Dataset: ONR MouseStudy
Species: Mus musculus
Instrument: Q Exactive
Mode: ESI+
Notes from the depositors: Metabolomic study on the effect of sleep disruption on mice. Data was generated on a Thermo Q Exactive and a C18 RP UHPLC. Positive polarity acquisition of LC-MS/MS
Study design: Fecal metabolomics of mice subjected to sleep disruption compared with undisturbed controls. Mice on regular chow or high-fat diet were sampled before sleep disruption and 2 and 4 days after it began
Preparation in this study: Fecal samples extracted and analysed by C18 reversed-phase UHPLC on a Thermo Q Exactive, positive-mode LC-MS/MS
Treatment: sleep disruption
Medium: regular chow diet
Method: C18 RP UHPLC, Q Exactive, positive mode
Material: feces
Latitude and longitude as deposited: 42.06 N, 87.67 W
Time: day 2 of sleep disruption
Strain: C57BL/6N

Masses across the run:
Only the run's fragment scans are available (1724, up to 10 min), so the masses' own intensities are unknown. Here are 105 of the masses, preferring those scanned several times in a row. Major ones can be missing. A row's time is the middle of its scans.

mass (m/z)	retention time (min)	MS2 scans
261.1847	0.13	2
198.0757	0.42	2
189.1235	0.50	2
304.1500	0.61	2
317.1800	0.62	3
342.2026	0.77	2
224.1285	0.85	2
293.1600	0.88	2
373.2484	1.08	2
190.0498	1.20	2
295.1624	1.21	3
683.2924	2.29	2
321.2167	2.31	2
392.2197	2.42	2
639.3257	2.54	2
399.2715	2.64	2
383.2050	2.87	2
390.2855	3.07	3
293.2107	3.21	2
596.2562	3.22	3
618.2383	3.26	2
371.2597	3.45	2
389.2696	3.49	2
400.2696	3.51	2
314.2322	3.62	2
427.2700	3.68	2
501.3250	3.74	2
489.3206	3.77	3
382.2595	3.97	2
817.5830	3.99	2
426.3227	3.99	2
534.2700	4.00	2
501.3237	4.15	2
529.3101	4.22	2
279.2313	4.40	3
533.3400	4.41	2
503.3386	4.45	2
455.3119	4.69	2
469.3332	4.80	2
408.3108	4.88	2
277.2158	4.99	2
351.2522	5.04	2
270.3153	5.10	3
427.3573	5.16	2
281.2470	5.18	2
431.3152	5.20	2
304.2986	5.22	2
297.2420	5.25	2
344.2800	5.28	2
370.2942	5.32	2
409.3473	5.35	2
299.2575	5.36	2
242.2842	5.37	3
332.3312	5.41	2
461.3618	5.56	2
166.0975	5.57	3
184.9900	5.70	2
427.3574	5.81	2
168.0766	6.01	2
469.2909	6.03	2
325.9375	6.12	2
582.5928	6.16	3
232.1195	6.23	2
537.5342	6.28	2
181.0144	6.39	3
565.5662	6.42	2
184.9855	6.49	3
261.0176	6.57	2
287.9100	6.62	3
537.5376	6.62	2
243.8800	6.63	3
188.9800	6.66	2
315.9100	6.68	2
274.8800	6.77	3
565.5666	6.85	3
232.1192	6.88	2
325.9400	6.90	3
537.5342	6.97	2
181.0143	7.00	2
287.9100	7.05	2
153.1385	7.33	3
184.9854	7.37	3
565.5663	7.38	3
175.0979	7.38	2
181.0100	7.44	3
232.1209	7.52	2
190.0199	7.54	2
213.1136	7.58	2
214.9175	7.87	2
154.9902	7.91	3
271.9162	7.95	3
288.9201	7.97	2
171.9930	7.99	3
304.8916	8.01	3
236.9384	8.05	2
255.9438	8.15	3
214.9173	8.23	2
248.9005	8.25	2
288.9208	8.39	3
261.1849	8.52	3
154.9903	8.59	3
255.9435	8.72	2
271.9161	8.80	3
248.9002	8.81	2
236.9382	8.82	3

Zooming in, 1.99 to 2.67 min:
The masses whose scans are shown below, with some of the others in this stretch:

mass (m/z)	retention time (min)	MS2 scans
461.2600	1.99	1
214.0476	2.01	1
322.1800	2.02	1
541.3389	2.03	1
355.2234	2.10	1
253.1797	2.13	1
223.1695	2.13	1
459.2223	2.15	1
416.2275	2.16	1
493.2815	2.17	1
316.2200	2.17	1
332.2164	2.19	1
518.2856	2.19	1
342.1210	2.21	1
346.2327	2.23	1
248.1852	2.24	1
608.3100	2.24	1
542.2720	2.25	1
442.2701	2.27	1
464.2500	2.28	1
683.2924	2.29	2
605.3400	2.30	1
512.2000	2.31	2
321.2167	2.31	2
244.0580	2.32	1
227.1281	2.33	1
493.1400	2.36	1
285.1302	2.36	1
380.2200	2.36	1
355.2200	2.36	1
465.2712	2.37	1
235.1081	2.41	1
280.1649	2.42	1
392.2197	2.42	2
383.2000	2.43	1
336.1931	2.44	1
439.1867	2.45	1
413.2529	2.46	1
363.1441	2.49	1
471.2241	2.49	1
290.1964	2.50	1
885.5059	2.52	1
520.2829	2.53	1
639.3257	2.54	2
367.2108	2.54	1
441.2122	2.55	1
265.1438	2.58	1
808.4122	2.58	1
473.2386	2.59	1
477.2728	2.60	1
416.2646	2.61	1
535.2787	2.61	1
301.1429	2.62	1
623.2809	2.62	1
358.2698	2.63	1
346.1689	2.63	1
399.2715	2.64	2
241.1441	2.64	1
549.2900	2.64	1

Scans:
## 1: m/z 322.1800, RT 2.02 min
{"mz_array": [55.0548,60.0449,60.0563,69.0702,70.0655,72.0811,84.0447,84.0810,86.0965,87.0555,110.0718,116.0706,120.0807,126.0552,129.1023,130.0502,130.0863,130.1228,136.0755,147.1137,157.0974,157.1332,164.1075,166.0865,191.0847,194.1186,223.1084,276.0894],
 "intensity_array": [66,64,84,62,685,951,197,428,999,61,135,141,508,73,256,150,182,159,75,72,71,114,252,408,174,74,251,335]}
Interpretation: Tentative formulas, best first: C21H24NO2+ 0.83. If right, neutral C21H23NO2, [M+H]+. Assuming C21H24NO2+: peaks explained: 194.1186 C11H16NO2+, 191.0847 C15H11+, 166.0865 C9H12NO2+, 164.1075 C10H14NO+, 136.0755 C8H10NO+, 130.1228 C7H16NO+, 130.0863 C6H12NO2+, 126.0552 C6H8NO2+, 120.0807 C8H10N+, 116.0706 C5H10NO2+, 86.0965 C5H12N+, 84.0810 C5H10N+, 84.0447 C4H6NO+, 72.0811 C4H10N+, 70.0655 C4H8N+, 69.0702 C5H9+, 60.0449 C2H6NO+, 55.0548 C4H7+.

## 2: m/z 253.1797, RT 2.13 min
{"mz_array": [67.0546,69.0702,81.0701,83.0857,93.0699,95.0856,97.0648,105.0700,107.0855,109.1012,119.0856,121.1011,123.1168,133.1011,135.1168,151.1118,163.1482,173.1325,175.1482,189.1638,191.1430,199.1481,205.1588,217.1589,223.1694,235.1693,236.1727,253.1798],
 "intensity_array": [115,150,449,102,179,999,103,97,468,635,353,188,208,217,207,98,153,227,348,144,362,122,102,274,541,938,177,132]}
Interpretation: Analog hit: 5-hydroxyculmorin | CC1(C)C(O)CCC2(C)C3C(O)CC2(C)C(O)C31 | [M+H-H2O]+ | delta +15.9949 | +O. That gives C15H25O3+. Treat the relationship as a lead only.
Peaks:
67.0546 C5H7+
69.0702 C5H9+
81.0701 C6H9+
83.0857 C6H11+
93.0699 C7H9+
95.0856 C7H11+
97.0648 C6H9O+
105.0700 C8H9+
107.0855 C8H11+
109.1012 C8H13+
119.0856 C9H11+
121.1011 C9H13+
123.1168 C9H15+
133.1011 C10H13+
135.1168 C10H15+
151.1118 C10H15O+
173.1325 C13H17+
175.1482 C13H19+
191.1430 C13H19O+
217.1589 C15H21O+
235.1693 C15H23O2+
253.1798 C15H25O3+ precursor

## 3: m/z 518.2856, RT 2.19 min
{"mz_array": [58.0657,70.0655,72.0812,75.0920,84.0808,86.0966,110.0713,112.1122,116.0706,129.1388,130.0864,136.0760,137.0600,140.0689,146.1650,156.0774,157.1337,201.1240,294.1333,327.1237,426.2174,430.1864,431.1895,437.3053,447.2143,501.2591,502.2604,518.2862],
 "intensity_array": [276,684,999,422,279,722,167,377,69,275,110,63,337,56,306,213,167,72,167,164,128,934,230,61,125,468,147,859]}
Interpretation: Neutral losses: NH3 to 501.2591. Tentative formulas, best first: C27H40N3O7+ 0.66. Assuming C27H40N3O7+: assigned product ions: 501.2591 C27H37N2O7+, 447.2143 C23H31N2O7+, 430.1864 C23H28NO7+, 327.1237 C19H19O5+, 294.1333 C15H20NO5+, 201.1240 C9H17N2O3+, 157.1337 C8H17N2O+, 156.0774 C6H10N3O2+, 146.1650 C7H20N3+, 137.0600 C8H9O2+, 136.0760 C8H10NO+, 130.0864 C6H12NO2+, 129.1388 C7H17N2+, 116.0706 C5H10NO2+, 112.1122 C7H14N+, 110.0713 C5H8N3+, 86.0966 C5H12N+, 84.0808 C5H10N+, 75.0920 C3H11N2+, 72.0812 C4H10N+, 70.0655 C4H8N+, 58.0657 C3H8N+.

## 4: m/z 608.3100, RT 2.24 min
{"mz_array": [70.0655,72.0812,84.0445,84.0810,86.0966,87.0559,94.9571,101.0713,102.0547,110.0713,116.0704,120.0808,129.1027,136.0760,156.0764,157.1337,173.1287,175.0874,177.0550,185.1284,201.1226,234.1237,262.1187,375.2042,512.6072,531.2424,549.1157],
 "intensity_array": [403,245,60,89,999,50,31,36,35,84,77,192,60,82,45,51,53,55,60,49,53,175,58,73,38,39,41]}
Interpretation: Low-mass fragments fit 136.0760 C8H10NO+, 129.1027 C6H13N2O+, 120.0808 C8H10N+, 116.0704 C5H10NO2+, 87.0559 C3H7N2O+, 86.0966 C5H12N+, 84.0810 C5H10N+, 84.0445 C4H6NO+, 72.0812 C4H10N+, 70.0655 C4H8N+.

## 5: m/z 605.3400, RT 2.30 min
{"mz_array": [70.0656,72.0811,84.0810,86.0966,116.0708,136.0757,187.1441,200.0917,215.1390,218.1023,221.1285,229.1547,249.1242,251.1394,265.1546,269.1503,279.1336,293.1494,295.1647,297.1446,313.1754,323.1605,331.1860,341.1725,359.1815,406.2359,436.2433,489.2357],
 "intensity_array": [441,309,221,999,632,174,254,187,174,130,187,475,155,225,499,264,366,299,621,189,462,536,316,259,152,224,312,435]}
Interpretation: Ion C27H49N4O11+, likely [M+H]+ of C27H48N4O11; structure open. Confidence 0.91. Class: Carboxylic acids and derivatives.
Peaks:
70.0656 C4H8N+
72.0811 C4H10N+
84.0810 C5H10N+
86.0966 C5H12N+
116.0708 C5H10NO2+
136.0757 C8H10NO+
187.1441 C9H19N2O2+
200.0917 C9H14NO4+
215.1390 C10H19N2O3+
218.1023 C9H16NO5+
221.1285 C12H17N2O2+
229.1547 C11H21N2O3+
249.1242 C13H17N2O3+
251.1394 C13H19N2O3+
265.1546 C14H21N2O3+
269.1503 C13H21N2O4+
279.1336 C14H19N2O4+
293.1494 C15H21N2O4+
295.1647 C15H23N2O4+
297.1446 C14H21N2O5+
313.1754 C15H25N2O5+
323.1605 C16H23N2O5+
331.1860 C15H27N2O6+
341.1725 C16H25N2O6+
359.1815 C16H27N2O7+
406.2359 C23H34O6+•

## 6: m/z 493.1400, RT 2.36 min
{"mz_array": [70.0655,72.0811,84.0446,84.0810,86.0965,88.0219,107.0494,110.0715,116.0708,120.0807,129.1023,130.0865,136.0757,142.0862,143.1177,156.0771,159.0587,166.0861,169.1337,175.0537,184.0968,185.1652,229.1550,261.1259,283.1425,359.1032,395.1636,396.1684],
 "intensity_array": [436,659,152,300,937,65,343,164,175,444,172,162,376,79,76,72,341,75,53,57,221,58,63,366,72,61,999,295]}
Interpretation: Neutral losses: H3PO4 to 395.1636. Low-mass fragments fit 120.0807 C8H10N+, 116.0708 C5H10NO2+, 107.0494 C7H7O+, 86.0965 C5H12N+, 84.0810 C5H10N+, 84.0446 C4H6NO+, 72.0811 C4H10N+, 70.0655 C4H8N+. Tentative formulas, best first: C21H27N4O6P2+ 0.12.

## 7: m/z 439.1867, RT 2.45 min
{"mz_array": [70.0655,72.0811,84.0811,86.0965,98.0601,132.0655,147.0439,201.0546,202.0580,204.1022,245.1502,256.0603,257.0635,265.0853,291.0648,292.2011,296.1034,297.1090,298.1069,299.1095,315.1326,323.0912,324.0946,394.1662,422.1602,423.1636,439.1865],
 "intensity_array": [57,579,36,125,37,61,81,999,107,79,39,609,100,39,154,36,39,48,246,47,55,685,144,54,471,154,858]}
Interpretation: Best ion formula, uncertain: C24H27N2O6+. Confidence 0.88.
Peaks:
70.0655 C4H8N+
72.0811 C4H10N+
86.0965 C5H12N+
132.0655 C5H10NO3+
147.0439 C9H7O2+
201.0546 C12H9O3+
204.1022 C12H14NO2+
256.0603 C14H10NO4+
291.0648 C18H11O4+
297.1090 C13H17N2O6+
298.1069 C17H16NO4+
315.1326 C17H19N2O4+
323.0912 C19H15O5+
394.1662 C23H24NO5+
422.1602 C24H24NO6+
439.1865 C24H27N2O6+ precursor

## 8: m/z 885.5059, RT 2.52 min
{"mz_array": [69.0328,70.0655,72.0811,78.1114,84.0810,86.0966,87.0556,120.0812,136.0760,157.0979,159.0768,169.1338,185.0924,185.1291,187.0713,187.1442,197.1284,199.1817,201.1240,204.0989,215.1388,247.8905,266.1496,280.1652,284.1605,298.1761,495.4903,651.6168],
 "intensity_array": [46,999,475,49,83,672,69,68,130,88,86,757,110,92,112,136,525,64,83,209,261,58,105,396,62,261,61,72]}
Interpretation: Low-mass fragments fit 136.0760 C8H10NO+, 120.0812 C8H10N+, 87.0556 C3H7N2O+, 86.0966 C5H12N+, 84.0810 C5H10N+, 72.0811 C4H10N+, 70.0655 C4H8N+.

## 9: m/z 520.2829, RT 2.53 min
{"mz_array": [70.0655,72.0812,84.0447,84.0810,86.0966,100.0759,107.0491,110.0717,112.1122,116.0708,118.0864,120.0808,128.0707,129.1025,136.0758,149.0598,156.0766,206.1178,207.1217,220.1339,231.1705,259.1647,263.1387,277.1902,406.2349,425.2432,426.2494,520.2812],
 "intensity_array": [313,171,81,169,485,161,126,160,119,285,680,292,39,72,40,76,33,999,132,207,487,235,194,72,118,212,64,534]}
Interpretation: Low-mass fragments fit 129.1025 C6H13N2O+, 120.0808 C8H10N+, 118.0864 C5H12NO2+, 116.0708 C5H10NO2+, 112.1122 C7H14N+, 86.0966 C5H12N+, 84.0810 C5H10N+, 84.0447 C4H6NO+, 72.0812 C4H10N+, 70.0655 C4H8N+.

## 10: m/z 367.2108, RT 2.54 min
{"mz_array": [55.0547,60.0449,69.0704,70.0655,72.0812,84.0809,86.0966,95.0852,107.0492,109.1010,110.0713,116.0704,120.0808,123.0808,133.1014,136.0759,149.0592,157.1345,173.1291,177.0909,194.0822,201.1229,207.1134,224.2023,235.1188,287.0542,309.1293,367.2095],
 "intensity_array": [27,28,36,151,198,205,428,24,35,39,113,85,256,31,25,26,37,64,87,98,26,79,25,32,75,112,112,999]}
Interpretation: Low-mass fragments fit 157.1345 C8H17N2O+, 133.1014 C10H13+, 123.0808 C8H11O+, 120.0808 C8H10N+, 116.0704 C5H10NO2+, 109.1010 C8H13+, 95.0852 C7H11+, 86.0966 C5H12N+, 84.0809 C5H10N+, 72.0812 C4H10N+, 70.0655 C4H8N+, 69.0704 C5H9+, 60.0449 C2H6NO+, 55.0547 C4H7+.

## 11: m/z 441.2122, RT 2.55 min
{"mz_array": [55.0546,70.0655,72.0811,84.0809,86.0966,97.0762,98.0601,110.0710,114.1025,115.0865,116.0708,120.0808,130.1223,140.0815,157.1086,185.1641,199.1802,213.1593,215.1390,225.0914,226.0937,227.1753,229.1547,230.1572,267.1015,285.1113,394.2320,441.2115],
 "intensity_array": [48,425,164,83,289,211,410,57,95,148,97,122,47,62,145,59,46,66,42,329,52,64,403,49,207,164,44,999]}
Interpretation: Ion C23H29N4O5+, likely [M+H]+ of C23H28N4O5; structure open. Confidence 0.75.
Peaks:
55.0546 C4H7+
70.0655 C4H8N+
72.0811 C4H10N+
84.0809 C5H10N+
86.0966 C5H12N+
97.0762 C5H9N2+
98.0601 C5H8NO+
110.0710 C5H8N3+
114.1025 C5H12N3+
115.0865 C5H11N2O+
116.0708 C5H10NO2+
120.0808 C8H10N+
130.1223 C7H16NO+
140.0815 C6H10N3O+
157.1086 C6H13N4O+
185.1641 C10H21N2O+
199.1802 C11H23N2O+
213.1593 C11H21N2O2+
215.1390 C10H19N2O3+
225.0914 C15H13O2+
227.1753 C12H23N2O2+
229.1547 C11H21N2O3+
267.1015 C17H15O3+
441.2115 C23H29N4O5+ precursor
Chance of each structure for C23H28N4O5 [M+H]+:
N=C(N)NCCCCNC(=O)C1c2cc(CCC(=O)O)ccc2OC1c1ccc(O)cc1 (in silico), p=0.13
N=C(N)NCCCCNC(=O)C1C(c2ccc(O)cc2)C(C(=O)O)C1c1ccc(O)cc1 (in silico), p=0.03
none of these, p=0.84

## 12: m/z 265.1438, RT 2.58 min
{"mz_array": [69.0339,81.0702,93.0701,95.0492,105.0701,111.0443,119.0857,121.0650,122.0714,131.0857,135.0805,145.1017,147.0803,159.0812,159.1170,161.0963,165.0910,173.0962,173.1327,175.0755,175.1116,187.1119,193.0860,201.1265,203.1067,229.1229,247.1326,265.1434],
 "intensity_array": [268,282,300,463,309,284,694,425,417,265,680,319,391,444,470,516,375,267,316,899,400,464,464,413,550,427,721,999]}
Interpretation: Level 4: C15H21O4+.
Peaks:
69.0339 C4H5O+
81.0702 C6H9+
93.0701 C7H9+
95.0492 C6H7O+
105.0701 C8H9+
111.0443 C6H7O2+
119.0857 C9H11+
121.0650 C8H9O+
131.0857 C10H11+
135.0805 C9H11O+
145.1017 C11H13+
147.0803 C10H11O+
159.0812 C11H11O+
159.1170 C12H15+
161.0963 C11H13O+
165.0910 C10H13O2+
173.0962 C12H13O+
173.1327 C13H17+
175.0755 C11H11O2+
175.1116 C12H15O+
187.1119 C13H15O+
193.0860 C11H13O3+
201.1265 C14H17O+
203.1067 C13H15O2+
229.1229 C15H17O2+
247.1326 C15H19O3+
265.1434 C15H21O4+ precursor

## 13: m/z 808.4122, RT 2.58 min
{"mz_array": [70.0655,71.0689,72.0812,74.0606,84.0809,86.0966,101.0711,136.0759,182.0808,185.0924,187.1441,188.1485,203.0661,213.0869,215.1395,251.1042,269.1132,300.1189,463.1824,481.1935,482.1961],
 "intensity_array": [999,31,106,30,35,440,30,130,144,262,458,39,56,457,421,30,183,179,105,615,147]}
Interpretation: Ion C37H58N7O13+, likely [M+H]+ of C37H57N7O13; structure open. Confidence 0.75.
Peaks:
70.0655 C4H8N+
72.0812 C4H10N+
86.0966 C5H12N+
136.0759 C8H10NO+
182.0808 C9H12NO3+
185.0924 C8H13N2O3+
187.1441 C9H19N2O2+
203.0661 C7H11N2O5+
213.0869 C9H13N2O4+
215.1395 C10H19N2O3+

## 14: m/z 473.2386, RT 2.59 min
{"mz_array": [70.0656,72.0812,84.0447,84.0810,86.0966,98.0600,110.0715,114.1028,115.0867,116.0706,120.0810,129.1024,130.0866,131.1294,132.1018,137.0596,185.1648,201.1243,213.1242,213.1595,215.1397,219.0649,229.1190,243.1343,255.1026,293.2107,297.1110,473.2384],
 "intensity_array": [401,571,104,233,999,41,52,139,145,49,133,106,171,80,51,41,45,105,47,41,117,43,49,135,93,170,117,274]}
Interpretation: Ion C24H33N4O6+, likely [M+H]+ of C24H32N4O6; structure open. A better scan would help confirm this. Confidence 0.88.
Peaks:
70.0656 C4H8N+
72.0812 C4H10N+
84.0447 C4H6NO+
84.0810 C5H10N+
86.0966 C5H12N+
98.0600 C5H8NO+
110.0715 C5H8N3+
114.1028 C5H12N3+
115.0867 C5H11N2O+
116.0706 C5H10NO2+
120.0810 C8H10N+
129.1024 C6H13N2O+
130.0866 C6H12NO2+
131.1294 C5H15N4+
132.1018 C6H14NO2+
137.0596 C8H9O2+
185.1648 C10H21N2O+
201.1243 C9H17N2O3+
213.1242 C10H17N2O3+
213.1595 C11H21N2O2+
215.1397 C10H19N2O3+
219.0649 C12H11O4+
229.1190 C10H17N2O4+
243.1343 C11H19N2O4+
255.1026 C16H15O3+
293.2107 C18H29O3+
473.2384 C24H33N4O6+ precursor

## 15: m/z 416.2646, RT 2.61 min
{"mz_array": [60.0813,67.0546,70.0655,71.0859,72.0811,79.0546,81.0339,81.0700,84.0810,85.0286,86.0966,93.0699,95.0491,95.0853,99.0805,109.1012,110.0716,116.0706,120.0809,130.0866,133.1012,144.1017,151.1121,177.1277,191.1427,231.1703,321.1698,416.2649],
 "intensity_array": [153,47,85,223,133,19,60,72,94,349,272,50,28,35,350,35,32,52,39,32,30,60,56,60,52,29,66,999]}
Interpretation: A weak lead: CAR 14:2;O3, C21H37NO7, [M+H]+. Confidence 0.58.
Peaks:
60.0813 C3H10N+
67.0546 C5H7+
70.0655 C4H8N+
71.0859 C5H11+
72.0811 C4H10N+
79.0546 C6H7+
81.0339 C5H5O+
81.0700 C6H9+
84.0810 C5H10N+
85.0286 C4H5O2+
86.0966 C5H12N+
93.0699 C7H9+
95.0491 C6H7O+
95.0853 C7H11+
99.0805 C6H11O+
109.1012 C8H13+
116.0706 C5H10NO2+
120.0809 C8H10N+
130.0866 C6H12NO2+
133.1012 C10H13+
144.1017 C7H14NO2+
151.1121 C10H15O+
177.1277 C12H17O+
191.1427 C13H19O+
321.1698 C18H25O5+
416.2649 C21H38NO7+ precursor

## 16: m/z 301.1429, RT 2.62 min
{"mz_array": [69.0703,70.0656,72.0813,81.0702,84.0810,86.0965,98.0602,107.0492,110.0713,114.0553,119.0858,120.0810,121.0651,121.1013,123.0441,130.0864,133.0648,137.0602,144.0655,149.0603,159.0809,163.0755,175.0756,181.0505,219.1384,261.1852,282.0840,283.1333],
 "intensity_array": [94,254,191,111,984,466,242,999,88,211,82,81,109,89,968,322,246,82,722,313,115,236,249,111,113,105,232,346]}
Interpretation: Neutral losses: H2O to 283.1333. Low-mass fragments fit 121.1013 C9H13+, 121.0651 C8H9O+, 120.0810 C8H10N+, 119.0858 C9H11+, 114.0553 C5H8NO2+, 86.0965 C5H12N+, 84.0810 C5H10N+, 81.0702 C6H9+, 72.0813 C4H10N+, 70.0656 C4H8N+, 69.0703 C5H9+.

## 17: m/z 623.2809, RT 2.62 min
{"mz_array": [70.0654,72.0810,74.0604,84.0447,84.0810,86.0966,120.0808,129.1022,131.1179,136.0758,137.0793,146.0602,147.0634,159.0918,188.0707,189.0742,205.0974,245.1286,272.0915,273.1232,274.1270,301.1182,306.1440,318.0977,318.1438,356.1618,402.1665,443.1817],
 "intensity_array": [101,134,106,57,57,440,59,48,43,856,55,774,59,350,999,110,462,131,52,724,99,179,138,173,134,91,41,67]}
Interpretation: Best ion formula, uncertain: C31H39N6O8+. Confidence 0.76.
Peaks:
70.0654 C4H8N+
72.0810 C4H10N+
74.0604 C3H8NO+
84.0447 C4H6NO+
84.0810 C5H10N+
86.0966 C5H12N+
120.0808 C8H10N+
129.1022 C6H13N2O+
131.1179 C6H15N2O+
136.0758 C8H10NO+
146.0602 C9H8NO+
159.0918 C10H11N2+
188.0707 C11H10NO2+
205.0974 C11H13N2O2+
245.1286 C14H17N2O2+
272.0915 C15H14NO4+
273.1232 C15H17N2O3+
306.1440 C15H20N3O4+
356.1618 C19H22N3O4+
402.1665 C20H24N3O6+

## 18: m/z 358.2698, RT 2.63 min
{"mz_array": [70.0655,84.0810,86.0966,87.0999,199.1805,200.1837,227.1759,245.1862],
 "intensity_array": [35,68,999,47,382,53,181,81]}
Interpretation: Ion C18H36N3O4+, likely [M+H]+ of C18H35N3O4; structure open. Confidence 0.98.
Peaks:
84.0810 C5H10N+
86.0966 C5H12N+
199.1805 C11H23N2O+
227.1759 C12H23N2O2+
245.1862 C12H25N2O3+
Chance of each structure for C18H35N3O4 [M+H]+:
Leu-leu-leu, CC(C)CC(N)C(=O)NC(CC(C)C)C(=O)NC(CC(C)C)C(=O)O, p=0.15
Ile-Ile-Ile, CCC(C)C(N)C(=O)NC(C(=O)NC(C(=O)O)C(C)CC)C(C)CC, p=0.04
none of these, p=0.81

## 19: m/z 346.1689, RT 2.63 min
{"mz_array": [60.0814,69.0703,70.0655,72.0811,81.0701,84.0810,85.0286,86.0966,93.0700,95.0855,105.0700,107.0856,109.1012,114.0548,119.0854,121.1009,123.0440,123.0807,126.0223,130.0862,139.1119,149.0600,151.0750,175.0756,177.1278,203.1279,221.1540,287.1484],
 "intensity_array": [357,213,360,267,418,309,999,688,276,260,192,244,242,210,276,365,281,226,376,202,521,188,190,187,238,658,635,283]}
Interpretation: Ion formula C16H28NO5S+; adduct and structure open. A better scan would help confirm this. Confidence 0.94.
Peaks:
60.0814 C3H10N+
69.0703 C5H9+
70.0655 C4H8N+
72.0811 C4H10N+
81.0701 C6H9+
84.0810 C5H10N+
85.0286 C4H5O2+
86.0966 C5H12N+
93.0700 C7H9+
95.0855 C7H11+
105.0700 C8H9+
107.0856 C8H11+
109.1012 C8H13+
114.0548 C5H8NO2+
119.0854 C9H11+
121.1009 C9H13+
123.0440 C7H7O2+
123.0807 C8H11O+
126.0223 C2H8NO3S+
130.0862 C6H12NO2+
139.1119 C9H15O+
149.0600 C9H9O2+
151.0750 C9H11O2+
175.0756 C11H11O2+
177.1278 C12H17O+
203.1279 C10H19O4+
221.1540 C14H21O2+

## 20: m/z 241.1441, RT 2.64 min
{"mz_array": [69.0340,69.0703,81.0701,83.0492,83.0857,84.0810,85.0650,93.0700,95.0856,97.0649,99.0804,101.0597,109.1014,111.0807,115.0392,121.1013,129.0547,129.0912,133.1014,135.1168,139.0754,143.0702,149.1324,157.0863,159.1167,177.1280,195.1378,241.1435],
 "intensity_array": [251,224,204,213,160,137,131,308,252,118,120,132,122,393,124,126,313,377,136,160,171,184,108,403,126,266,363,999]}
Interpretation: Neutral losses: CH2O2 to 195.1378, CH2O2 + H2O to 177.1280, C5H8O4 to 109.1014, C6H10O4 to 95.0856. Low-mass fragments fit 157.0863 C8H13O3+, 149.1324 C11H17+, 135.1168 C10H15+, 133.1014 C10H13+, 121.1013 C9H13+, 115.0392 C5H7O3+, 111.0807 C7H11O+, 109.1014 C8H13+, 95.0856 C7H11+, 93.0700 C7H9+, 85.0650 C5H9O+, 84.0810 C5H10N+, 83.0857 C6H11+, 81.0701 C6H9+, 69.0703 C5H9+, 69.0340 C4H5O+.

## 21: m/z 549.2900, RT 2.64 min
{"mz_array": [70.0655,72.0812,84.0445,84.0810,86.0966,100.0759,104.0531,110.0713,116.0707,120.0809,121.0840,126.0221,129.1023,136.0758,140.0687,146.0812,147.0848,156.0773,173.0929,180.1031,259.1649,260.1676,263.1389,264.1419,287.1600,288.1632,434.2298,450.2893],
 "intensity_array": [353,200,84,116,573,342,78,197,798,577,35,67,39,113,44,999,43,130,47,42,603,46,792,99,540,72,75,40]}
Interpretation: Ion C27H41N4O8+, likely [M+H]+ of C27H40N4O8; structure open. Confidence 0.72.
Peaks:
70.0655 C4H8N+
72.0812 C4H10N+
84.0445 C4H6NO+
84.0810 C5H10N+
86.0966 C5H12N+
100.0759 C5H10NO+
110.0713 C5H8N3+
116.0707 C5H10NO2+
120.0809 C8H10N+
136.0758 C8H10NO+
146.0812 C6H12NO3+
156.0773 C6H10N3O2+
173.0929 C7H13N2O3+
180.1031 C10H14NO2+
259.1649 C12H23N2O4+
263.1389 C14H19N2O3+
287.1600 C13H23N2O5+
434.2298 C22H32N3O6+

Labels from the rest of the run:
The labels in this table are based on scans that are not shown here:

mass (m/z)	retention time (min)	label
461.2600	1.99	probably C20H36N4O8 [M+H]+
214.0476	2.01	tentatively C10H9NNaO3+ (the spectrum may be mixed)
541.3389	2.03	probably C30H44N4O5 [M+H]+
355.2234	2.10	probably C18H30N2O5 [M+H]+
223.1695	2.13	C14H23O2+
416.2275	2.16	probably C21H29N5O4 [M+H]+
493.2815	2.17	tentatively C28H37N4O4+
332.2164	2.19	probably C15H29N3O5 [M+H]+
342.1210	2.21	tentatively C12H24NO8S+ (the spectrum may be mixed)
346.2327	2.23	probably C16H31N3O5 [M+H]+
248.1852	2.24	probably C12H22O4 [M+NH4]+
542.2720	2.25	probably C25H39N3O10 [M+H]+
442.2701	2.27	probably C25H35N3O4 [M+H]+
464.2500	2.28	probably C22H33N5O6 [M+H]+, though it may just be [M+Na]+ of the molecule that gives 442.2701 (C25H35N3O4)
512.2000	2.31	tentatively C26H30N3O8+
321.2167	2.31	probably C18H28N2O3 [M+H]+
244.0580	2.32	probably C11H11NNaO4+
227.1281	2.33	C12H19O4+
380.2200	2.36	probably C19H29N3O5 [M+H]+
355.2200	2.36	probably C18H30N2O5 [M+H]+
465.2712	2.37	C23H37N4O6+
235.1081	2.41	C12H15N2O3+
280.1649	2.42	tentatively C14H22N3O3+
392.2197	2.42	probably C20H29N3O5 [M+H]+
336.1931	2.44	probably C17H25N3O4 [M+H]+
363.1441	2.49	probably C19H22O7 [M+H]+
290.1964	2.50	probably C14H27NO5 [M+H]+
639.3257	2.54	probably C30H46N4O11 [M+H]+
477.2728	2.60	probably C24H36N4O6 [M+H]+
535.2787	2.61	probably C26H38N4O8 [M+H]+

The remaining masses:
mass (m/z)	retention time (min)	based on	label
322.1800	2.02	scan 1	no label
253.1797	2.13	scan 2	C15H25O3+
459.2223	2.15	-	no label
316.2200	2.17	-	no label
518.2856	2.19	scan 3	no label
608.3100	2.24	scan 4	no label
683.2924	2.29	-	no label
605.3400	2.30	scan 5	probably C27H48N4O11 [M+H]+
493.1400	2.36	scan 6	no label
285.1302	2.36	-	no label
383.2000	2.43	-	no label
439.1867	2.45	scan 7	tentatively C24H27N2O6+
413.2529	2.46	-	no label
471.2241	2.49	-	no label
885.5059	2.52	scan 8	no label
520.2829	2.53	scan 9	no label
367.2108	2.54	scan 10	no label
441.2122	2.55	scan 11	probably C23H28N4O5 [M+H]+
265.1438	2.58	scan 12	C15H21O4+
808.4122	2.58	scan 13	probably C37H57N7O13 [M+H]+
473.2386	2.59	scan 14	probably C24H32N4O6 [M+H]+
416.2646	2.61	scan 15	tentatively CAR 14:2;O3, C21H37NO7 [M+H]+
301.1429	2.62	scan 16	no label
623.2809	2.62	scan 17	tentatively C31H39N6O8+
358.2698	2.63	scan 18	probably C18H35N3O4 [M+H]+
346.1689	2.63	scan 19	probably C16H28NO5S+
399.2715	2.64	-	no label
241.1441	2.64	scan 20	no label
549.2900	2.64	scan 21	probably C27H40N4O8 [M+H]+